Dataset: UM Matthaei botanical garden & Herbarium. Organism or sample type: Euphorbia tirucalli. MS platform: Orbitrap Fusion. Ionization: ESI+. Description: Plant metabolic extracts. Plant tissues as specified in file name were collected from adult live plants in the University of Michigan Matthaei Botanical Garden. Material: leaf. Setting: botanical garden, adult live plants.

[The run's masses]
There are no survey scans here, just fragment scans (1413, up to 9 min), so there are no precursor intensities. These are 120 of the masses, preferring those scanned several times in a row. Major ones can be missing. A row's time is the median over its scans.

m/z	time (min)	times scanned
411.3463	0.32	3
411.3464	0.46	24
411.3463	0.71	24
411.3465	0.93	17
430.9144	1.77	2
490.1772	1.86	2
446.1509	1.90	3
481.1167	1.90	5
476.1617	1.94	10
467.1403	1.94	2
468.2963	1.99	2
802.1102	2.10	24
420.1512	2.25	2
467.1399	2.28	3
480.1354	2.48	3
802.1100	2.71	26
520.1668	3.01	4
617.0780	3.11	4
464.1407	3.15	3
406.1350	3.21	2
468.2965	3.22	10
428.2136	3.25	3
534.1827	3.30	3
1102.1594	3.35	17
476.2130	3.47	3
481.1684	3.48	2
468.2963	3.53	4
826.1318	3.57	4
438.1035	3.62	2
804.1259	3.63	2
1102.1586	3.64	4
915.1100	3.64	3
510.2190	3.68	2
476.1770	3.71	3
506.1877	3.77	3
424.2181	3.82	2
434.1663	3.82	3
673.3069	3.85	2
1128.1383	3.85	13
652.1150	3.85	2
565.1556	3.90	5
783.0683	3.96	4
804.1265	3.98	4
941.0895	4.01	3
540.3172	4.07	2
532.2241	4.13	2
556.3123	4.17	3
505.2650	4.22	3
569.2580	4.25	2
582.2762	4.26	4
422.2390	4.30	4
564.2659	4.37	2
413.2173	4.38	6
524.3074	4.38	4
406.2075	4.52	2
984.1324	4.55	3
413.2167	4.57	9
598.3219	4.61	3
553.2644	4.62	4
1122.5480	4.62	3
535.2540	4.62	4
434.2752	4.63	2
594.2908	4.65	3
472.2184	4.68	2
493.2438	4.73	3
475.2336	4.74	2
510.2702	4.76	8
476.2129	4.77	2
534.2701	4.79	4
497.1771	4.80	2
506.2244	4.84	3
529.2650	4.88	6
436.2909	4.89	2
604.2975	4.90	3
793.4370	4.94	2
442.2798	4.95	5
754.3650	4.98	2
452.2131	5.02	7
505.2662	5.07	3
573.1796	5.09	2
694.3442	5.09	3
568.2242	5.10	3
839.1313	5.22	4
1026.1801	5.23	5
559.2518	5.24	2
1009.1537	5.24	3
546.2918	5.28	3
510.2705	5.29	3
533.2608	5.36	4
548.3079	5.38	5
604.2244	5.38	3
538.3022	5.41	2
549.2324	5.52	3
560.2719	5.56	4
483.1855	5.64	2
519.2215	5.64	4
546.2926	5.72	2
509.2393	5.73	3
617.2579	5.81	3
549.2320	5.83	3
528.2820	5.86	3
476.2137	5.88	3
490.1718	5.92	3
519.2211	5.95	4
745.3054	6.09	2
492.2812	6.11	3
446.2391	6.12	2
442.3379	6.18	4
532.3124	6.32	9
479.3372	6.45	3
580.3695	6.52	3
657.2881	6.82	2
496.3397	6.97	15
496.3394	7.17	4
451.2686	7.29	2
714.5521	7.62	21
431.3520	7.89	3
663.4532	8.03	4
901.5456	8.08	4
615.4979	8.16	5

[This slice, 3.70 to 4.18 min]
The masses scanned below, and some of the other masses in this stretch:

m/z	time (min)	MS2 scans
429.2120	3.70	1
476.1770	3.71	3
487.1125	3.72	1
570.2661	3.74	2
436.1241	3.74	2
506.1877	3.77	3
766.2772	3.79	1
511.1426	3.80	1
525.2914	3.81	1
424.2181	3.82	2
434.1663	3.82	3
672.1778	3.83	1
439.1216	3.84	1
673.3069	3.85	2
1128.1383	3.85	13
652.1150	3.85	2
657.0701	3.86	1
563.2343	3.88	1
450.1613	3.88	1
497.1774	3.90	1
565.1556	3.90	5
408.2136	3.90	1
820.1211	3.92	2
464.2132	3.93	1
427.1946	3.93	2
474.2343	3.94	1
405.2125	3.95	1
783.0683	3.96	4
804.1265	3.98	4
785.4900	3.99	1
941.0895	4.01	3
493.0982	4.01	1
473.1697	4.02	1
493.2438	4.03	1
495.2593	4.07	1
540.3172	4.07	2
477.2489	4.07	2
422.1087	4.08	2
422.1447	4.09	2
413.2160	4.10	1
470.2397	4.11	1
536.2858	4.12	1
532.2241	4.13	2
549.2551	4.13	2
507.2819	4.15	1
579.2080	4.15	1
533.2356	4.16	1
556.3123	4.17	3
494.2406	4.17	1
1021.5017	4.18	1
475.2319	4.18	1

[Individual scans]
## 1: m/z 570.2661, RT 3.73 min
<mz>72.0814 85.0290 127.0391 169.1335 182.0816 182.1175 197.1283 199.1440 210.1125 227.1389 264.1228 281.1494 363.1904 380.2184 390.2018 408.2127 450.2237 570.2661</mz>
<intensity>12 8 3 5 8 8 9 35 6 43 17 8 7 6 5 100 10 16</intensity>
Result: Losses from the precursor: C6H10O5 to 408.2127. By mass alone: 85.0290 C4H5O2+, 72.0814 C4H10N+. Ranked ion formulas (unconfirmed): C26H40N3O11+ 0.10. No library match.

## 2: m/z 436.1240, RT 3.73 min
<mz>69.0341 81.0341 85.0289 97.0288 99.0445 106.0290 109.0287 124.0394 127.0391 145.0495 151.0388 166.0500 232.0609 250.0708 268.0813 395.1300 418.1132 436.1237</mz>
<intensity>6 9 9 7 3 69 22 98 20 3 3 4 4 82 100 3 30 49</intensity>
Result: Likely formula C20H21NO10 ([M+H]+, ion C20H22NO10+). (p = 0.93)

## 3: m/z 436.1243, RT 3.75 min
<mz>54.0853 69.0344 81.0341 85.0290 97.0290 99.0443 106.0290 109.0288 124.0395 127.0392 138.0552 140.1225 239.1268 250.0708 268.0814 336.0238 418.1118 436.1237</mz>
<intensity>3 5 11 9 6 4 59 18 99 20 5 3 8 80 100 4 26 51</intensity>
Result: The ion is C20H22NO10+. (p = 0.97)

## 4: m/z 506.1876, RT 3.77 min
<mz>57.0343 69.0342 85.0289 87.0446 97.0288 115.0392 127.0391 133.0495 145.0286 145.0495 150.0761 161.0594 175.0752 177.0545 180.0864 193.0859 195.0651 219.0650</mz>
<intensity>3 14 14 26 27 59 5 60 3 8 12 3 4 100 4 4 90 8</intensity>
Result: Likely COc1cc(C=CC(=O)O)ccc1OC1OC(CO)C(O)C(O)C1OC1OCC(O)(CO)C1O or a close isomer (C21H28O13, [M+NH4]+). (p = 0.89).
Possible structures for C21H28O13 [M+NH4]+ (probability):
  0.20 COc1cc(C=CC(=O)O)ccc1OC1OC(CO)C(O)C(O)C1OC1OCC(O)(CO)C1O
  0.80 none of these

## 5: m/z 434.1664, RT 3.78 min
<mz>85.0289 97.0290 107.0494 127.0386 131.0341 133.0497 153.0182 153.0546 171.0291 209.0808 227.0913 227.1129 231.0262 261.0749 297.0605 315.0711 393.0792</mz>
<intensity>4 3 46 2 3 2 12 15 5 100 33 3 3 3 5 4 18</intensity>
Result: Likely formula C18H24O11 ([M+NH4]+, ion C18H28NO11+). (p = 0.95)

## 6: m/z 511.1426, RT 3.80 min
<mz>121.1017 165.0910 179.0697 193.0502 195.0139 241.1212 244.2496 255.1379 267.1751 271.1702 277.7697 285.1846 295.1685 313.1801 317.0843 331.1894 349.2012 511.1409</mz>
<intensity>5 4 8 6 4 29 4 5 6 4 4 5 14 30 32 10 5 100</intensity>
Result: Comes out with scan 4, and together they fit one molecule, C21H28O13, as [M+NH4]+ there and [M+Na]+ here. So this ion is probably C21H28NaO13+.

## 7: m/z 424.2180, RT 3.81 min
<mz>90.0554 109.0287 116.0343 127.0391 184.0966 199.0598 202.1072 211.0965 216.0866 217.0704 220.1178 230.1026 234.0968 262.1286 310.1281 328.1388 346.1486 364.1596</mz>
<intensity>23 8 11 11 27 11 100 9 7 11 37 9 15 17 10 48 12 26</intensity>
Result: Peaks explained: 328.1388 C15H22NO7+, 220.1178 C9H18NO5+, 202.1072 C9H16NO4+, 184.0966 C9H14NO3+. Likely formula C18H33NO10 ([M+H]+, ion C18H34NO10+). (p = 0.96) Class: Saccharolipids.

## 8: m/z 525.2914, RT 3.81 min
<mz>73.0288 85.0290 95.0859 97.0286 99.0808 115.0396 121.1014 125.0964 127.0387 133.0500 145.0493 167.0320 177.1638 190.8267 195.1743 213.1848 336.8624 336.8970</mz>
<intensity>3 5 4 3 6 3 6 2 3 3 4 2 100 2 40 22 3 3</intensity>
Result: Likely formula C24H44O12 ([M+H]+, ion C24H45O12+). (p = 0.89) Class: Prenol lipids.

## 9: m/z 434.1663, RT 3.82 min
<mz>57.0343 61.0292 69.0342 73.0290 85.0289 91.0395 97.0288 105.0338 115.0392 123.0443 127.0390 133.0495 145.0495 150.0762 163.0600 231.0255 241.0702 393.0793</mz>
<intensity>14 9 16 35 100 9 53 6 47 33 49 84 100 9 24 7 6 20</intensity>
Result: Likely formula C18H24O11 ([M+NH4]+, ion C18H28NO11+). (p = 0.98). Class: Organooxygen compounds.
Possible structures for C18H24O11 [M+NH4]+ (probability):
  0.49 O=C(OC1OC(COC2OCC(O)C(O)C2O)C(O)C(O)C1O)c1ccccc1
  0.07 Paeonicluside, O=Cc1ccccc1OC1OC(COC2OCC(O)C(O)C2O)C(O)C(O)C1O
  0.44 none of these

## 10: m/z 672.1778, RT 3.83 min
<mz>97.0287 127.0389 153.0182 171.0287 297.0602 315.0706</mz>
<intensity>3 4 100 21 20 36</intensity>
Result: Assigned ions: 315.0706 C13H15O9+, 297.0602 C13H13O8+, 171.0287 C7H7O5+, 153.0182 C7H5O4+. Likely formula C28H30O18 ([M+NH4]+, ion C28H34NO18+). (p = 0.94)

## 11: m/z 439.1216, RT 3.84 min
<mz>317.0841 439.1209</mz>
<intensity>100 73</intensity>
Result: Appears at about the same time as scan 5, and the two masses fit one molecule, C18H24O11, as [M+NH4]+ there and [M+Na]+ here. Tentatively O=C(OC1OC(COC2OCC(O)C(O)C2O)C(O)C(O)C1O)c1ccccc1 or a related isomer (C18H24O11, [M+Na]+). (p = 0.51). Class: Organooxygen compounds.
Possible structures for C18H24O11 [M+Na]+ (probability):
  0.31 O=C(OC1OC(COC2OCC(O)C(O)C2O)C(O)C(O)C1O)c1ccccc1
  0.05 Paeonicluside, O=Cc1ccccc1OC1OC(COC2OCC(O)C(O)C2O)C(O)C(O)C1O
  0.04 O=C(OC1OC(COC2OCC(O)(CO)C2O)C(O)C(O)C1O)c1ccccc1 (in silico)
  0.60 none of these

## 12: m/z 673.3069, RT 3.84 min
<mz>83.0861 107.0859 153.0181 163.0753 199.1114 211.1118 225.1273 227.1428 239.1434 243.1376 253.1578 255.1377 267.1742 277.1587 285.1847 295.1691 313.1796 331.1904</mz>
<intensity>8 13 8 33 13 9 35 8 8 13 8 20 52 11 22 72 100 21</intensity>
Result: Fragments: 313.1796 C20H25O3+, 295.1691 C20H23O2+. The ion is C32H49O15+. (p = 0.94) Class: Prenol lipids.

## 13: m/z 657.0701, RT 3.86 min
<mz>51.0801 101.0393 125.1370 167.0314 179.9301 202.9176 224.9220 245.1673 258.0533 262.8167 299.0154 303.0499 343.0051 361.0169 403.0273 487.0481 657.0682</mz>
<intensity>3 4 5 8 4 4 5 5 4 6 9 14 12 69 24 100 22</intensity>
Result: Peaks explained: 487.0481 C20H16NaO13+, 403.0273 C16H12NaO11+, 361.0169 C14H10NaO10+, 167.0314 C6H8NaO4+. Likely Corilagin, O=C(OC1OC2COC(=O)c3cc(O)c(O)c(O)c3-c3c(cc(O)c(O)c3O)C(=O)OC(C2O)C1O)c1cc(O)c(O)c(O)c1 or a close isomer (C27H22O18, [M+Na]+). (p = 0.77). Class: Tannins.
Possible structures for C27H22O18 [M+Na]+ (probability):
  0.38 Corilagin, O=C(OC1OC2COC(=O)c3cc(O)c(O)c(O)c3-c3c(cc(O)c(O)c3O)C(=O)OC(C2O)C1O)c1cc(O)c(O)c(O)c1
  0.10 Strictinin, O=C(OC1OC2COC(=O)c3cc(O)c(O)c(O)c3-c3c(cc(O)c(O)c3O)C(=O)OC2C(O)C1O)c1cc(O)c(O)c(O)c1
  0.04 O=C(OC(C(=O)CO)C1OC(=O)c2cc(O)c(O)c(O)c2-c2c(cc(O)c(O)c2O)C(=O)OCC1O)c1cc(O)c(O)c(O)c1
  0.03 Hippomannin A, O=CC(OC(=O)c1cc(O)c(O)c(O)c1)C(O)C1OC(=O)c2cc(O)c(O)c(O)c2-c2c(cc(O)c(O)c2O)C(=O)OCC1O
  0.45 none of these

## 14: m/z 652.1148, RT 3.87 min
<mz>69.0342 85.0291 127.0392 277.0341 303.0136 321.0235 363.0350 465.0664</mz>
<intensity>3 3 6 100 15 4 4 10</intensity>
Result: Elutes with scan 13, and the two masses fit one molecule, C27H22O18, as [M+Na]+ there and [M+NH4]+ here. Putatively Corilagin (C27H22O18, [M+NH4]+): O=C(OC1OC2COC(=O)c3cc(O)c(O)c(O)c3-c3c(cc(O)c(O)c3O)C(=O)OC(C2O)C1O)c1cc(O)c(O)c(O)c1 No standard was run, so an isomer is possible. Class: Phenylpropanoids and polyketides > Tannins.

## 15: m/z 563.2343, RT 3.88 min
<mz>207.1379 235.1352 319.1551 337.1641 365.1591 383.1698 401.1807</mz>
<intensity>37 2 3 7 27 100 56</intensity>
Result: Ion formula probably C25H39O14+. (p = 0.81)

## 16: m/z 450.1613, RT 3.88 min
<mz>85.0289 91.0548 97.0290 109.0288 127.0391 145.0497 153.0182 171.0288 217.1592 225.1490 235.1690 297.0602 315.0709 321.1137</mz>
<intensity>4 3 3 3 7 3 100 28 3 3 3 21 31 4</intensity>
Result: Likely formula C18H24O12 ([M+NH4]+, ion C18H28NO12+). (p = 0.98) Class: Benzene and substituted derivatives.

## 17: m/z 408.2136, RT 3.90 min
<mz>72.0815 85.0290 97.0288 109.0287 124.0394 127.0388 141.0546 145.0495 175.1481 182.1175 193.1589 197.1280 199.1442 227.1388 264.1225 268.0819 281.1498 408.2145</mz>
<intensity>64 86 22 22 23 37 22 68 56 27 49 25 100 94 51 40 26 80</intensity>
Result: Likely formula C20H29N3O6 ([M+H]+, ion C20H30N3O6+). (p = 0.73)

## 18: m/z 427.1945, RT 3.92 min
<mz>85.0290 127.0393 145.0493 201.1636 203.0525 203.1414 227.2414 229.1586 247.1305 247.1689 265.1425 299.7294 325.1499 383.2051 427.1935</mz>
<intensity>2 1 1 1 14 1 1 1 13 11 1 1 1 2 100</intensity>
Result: The ion is C19H32NaO9+. (p = 0.99)

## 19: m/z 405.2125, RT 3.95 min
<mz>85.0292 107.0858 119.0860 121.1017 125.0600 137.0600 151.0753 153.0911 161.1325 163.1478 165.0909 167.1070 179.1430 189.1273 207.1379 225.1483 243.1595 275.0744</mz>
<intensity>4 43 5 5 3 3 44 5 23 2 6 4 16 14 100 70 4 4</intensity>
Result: Likely formula C19H32O9 ([M+H]+, ion C19H33O9+). (p = 0.91)

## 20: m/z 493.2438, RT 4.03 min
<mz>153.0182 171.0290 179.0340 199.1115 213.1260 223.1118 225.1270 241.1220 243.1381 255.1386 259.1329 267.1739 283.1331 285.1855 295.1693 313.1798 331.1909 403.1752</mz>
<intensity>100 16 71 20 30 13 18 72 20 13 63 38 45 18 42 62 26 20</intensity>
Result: Losses from the precursor: C6H10O5 to 331.1909, C6H12O6 to 313.1798. Ion formula probably C26H37O9+. (p = 0.88)

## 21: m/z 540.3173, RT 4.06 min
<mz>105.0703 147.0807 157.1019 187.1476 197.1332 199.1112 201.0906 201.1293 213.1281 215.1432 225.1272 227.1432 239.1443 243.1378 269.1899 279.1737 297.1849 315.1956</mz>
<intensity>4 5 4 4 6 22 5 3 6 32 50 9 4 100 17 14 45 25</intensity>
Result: Likely formula C28H42O9 ([M+NH4]+, ion C28H46NO9+). (p = 0.97)

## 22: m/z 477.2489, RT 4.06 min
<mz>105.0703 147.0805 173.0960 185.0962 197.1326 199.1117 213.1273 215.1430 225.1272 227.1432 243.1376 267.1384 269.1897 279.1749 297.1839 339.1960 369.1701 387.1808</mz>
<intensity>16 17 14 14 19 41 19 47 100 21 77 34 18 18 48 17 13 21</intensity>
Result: Ion formula probably C26H37O8+. (p = 0.60)

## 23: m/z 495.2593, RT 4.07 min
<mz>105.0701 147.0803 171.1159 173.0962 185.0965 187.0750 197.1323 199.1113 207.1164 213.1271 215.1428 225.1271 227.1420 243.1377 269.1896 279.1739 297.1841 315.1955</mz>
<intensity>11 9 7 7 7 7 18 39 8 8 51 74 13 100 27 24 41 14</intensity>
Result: Fragments: 243.1377 C16H19O2+, 225.1271 C16H17O+, 215.1428 C15H19O+, 199.1113 C14H15O+. The ion is C26H39O9+. (p = 0.96)

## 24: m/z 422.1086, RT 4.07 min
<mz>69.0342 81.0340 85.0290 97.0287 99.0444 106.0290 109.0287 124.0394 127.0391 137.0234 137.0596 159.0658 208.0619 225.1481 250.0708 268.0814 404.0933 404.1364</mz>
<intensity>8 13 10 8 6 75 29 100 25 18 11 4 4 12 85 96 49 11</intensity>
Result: Likely formula C19H19NO10 ([M+H]+, ion C19H20NO10+). (p = 0.98)

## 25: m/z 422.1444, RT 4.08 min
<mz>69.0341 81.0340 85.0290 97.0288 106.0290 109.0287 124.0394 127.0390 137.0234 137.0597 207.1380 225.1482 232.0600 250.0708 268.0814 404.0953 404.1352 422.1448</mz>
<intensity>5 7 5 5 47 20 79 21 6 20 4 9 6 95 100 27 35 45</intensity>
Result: The ion is C20H24NO9+. (p = 0.99) Class: Organooxygen compounds.

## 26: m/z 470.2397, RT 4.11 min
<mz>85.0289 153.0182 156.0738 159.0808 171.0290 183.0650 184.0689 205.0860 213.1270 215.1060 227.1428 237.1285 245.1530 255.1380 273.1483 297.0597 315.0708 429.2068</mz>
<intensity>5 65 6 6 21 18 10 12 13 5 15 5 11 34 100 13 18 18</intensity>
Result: Assigned product ions: 273.1483 C17H21O3+, 255.1380 C17H19O2+, 153.0182 C7H5O4+. Ion formula probably C23H36NO9+. (p = 0.63)

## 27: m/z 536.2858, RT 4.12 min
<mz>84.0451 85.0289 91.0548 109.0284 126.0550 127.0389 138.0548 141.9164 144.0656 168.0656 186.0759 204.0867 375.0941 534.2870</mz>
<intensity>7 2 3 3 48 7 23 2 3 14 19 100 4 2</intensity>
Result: Likely formula C28H41NO9 ([M+H]+, ion C28H42NO9+). (p = 0.75)

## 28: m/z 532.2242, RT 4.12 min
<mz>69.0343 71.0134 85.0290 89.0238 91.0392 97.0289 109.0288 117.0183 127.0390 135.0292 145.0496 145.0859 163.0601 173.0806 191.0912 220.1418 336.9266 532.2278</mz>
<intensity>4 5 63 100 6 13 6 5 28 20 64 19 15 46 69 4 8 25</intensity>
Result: Fragment formulas: 191.0912 C8H15O5+, 145.0496 C6H9O4+, 89.0238 C3H5O3+, 85.0290 C4H5O2+. Likely formula C20H34O15 ([M+NH4]+, ion C20H38NO15+). (p = 0.99)

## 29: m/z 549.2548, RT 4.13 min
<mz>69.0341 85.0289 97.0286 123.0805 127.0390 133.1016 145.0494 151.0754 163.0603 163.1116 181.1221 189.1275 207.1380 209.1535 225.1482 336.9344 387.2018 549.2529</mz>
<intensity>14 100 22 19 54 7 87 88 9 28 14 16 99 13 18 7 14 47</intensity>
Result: The ion is C25H41O13+. (p = 1.00)

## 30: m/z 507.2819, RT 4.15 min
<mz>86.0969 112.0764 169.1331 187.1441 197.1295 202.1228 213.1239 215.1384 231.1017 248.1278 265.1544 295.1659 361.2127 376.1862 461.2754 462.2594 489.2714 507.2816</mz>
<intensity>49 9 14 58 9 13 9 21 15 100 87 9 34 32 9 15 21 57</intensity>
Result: Fragment formulas: 489.2714 C25H37N4O6+, 376.1862 C19H26N3O5+, 361.2127 C20H29N2O4+, 265.1544 C14H21N2O3+, 187.1441 C9H19N2O2+, 86.0969 C5H12N+. Likely formula C25H38N4O7 ([M+H]+, ion C25H39N4O7+). (p = 0.96)

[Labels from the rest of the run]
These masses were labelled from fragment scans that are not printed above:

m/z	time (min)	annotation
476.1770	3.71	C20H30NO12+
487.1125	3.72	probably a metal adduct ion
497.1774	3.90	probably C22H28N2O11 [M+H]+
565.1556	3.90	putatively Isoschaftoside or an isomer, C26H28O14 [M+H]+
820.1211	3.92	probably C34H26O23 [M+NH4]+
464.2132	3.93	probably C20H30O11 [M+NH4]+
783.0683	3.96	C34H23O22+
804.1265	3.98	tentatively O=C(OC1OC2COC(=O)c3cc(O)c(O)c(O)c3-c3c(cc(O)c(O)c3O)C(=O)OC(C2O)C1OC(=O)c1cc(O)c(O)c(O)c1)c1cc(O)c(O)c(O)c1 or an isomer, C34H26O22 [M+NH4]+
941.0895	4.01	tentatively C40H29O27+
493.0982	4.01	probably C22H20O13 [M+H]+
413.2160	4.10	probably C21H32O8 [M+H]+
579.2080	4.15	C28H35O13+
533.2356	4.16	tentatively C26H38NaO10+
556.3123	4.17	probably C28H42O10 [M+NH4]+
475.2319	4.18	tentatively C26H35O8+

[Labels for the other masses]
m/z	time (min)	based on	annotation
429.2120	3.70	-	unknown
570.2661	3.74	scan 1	unknown
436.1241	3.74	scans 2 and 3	probably C20H21NO10 [M+H]+
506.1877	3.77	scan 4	likely COc1cc(C=CC(=O)O)ccc1OC1OC(CO)C(O)C(O)C1OC1OCC(O)(CO)C1O or an isomer, C21H28O13 [M+NH4]+
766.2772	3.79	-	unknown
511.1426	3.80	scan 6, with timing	probably [M+Na]+ of the molecule that gives 506.1877 (C21H28O13)
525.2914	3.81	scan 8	probably C24H44O12 [M+H]+
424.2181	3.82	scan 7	probably C18H33NO10 [M+H]+
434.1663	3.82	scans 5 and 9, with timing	probably [M+NH4]+ of the molecule that gives 439.1216 (C18H24O11)
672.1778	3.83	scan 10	probably C28H30O18 [M+NH4]+
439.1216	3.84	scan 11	tentatively O=C(OC1OC(COC2OCC(O)C(O)C2O)C(O)C(O)C1O)c1ccccc1 or an isomer, C18H24O11 [M+Na]+
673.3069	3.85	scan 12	C32H49O15+
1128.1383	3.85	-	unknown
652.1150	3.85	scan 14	putatively Corilagin or an isomer, C27H22O18 [M+NH4]+
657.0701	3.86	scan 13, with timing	probably [M+Na]+ of the molecule that gives 652.1150 (putatively Corilagin or an isomer)
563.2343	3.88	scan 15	tentatively C25H39O14+
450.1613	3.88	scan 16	probably C18H24O12 [M+NH4]+
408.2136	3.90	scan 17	probably C20H29N3O6 [M+H]+
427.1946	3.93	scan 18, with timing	probably [M+Na]+ of the molecule that gives 405.2125 (C19H32O9)
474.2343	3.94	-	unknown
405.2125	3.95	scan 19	probably C19H32O9 [M+H]+
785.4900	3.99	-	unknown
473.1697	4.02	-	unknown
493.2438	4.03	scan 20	tentatively C26H37O9+
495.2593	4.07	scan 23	C26H39O9+
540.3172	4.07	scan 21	probably C28H42O9 [M+NH4]+
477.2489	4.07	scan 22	tentatively C26H37O8+
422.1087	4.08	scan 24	probably C19H19NO10 [M+H]+
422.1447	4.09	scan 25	C20H24NO9+
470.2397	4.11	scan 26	tentatively C23H36NO9+
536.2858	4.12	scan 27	probably C28H41NO9 [M+H]+
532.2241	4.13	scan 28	probably C20H34O15 [M+NH4]+
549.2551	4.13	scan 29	C25H41O13+
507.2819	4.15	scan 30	probably C25H38N4O7 [M+H]+
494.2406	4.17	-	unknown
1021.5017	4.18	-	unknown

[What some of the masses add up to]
- At 3.77 min, 2 masses probably come from one molecule, likely COc1cc(C=CC(=O)O)ccc1OC1OC(CO)C(O)C(O)C1OC1OCC(O)(CO)C1O or an isomer (C21H28O13): 506.1877 [M+NH4]+ and 511.1426 [M+Na]+.
- At 3.84 min, 2 masses probably come from one molecule, tentatively O=C(OC1OC(COC2OCC(O)C(O)C2O)C(O)C(O)C1O)c1ccccc1 or an isomer (C18H24O11): 439.1216 [M+Na]+ and 434.1663 [M+NH4]+.
- At 3.85 min, 2 masses probably come from one molecule, putatively Corilagin or an isomer (C27H22O18): 652.1150 [M+NH4]+ and 657.0701 [M+Na]+.
- At 3.95 min, 2 masses probably come from one molecule, C19H32O9: 405.2125 [M+H]+ and 427.1946 [M+Na]+.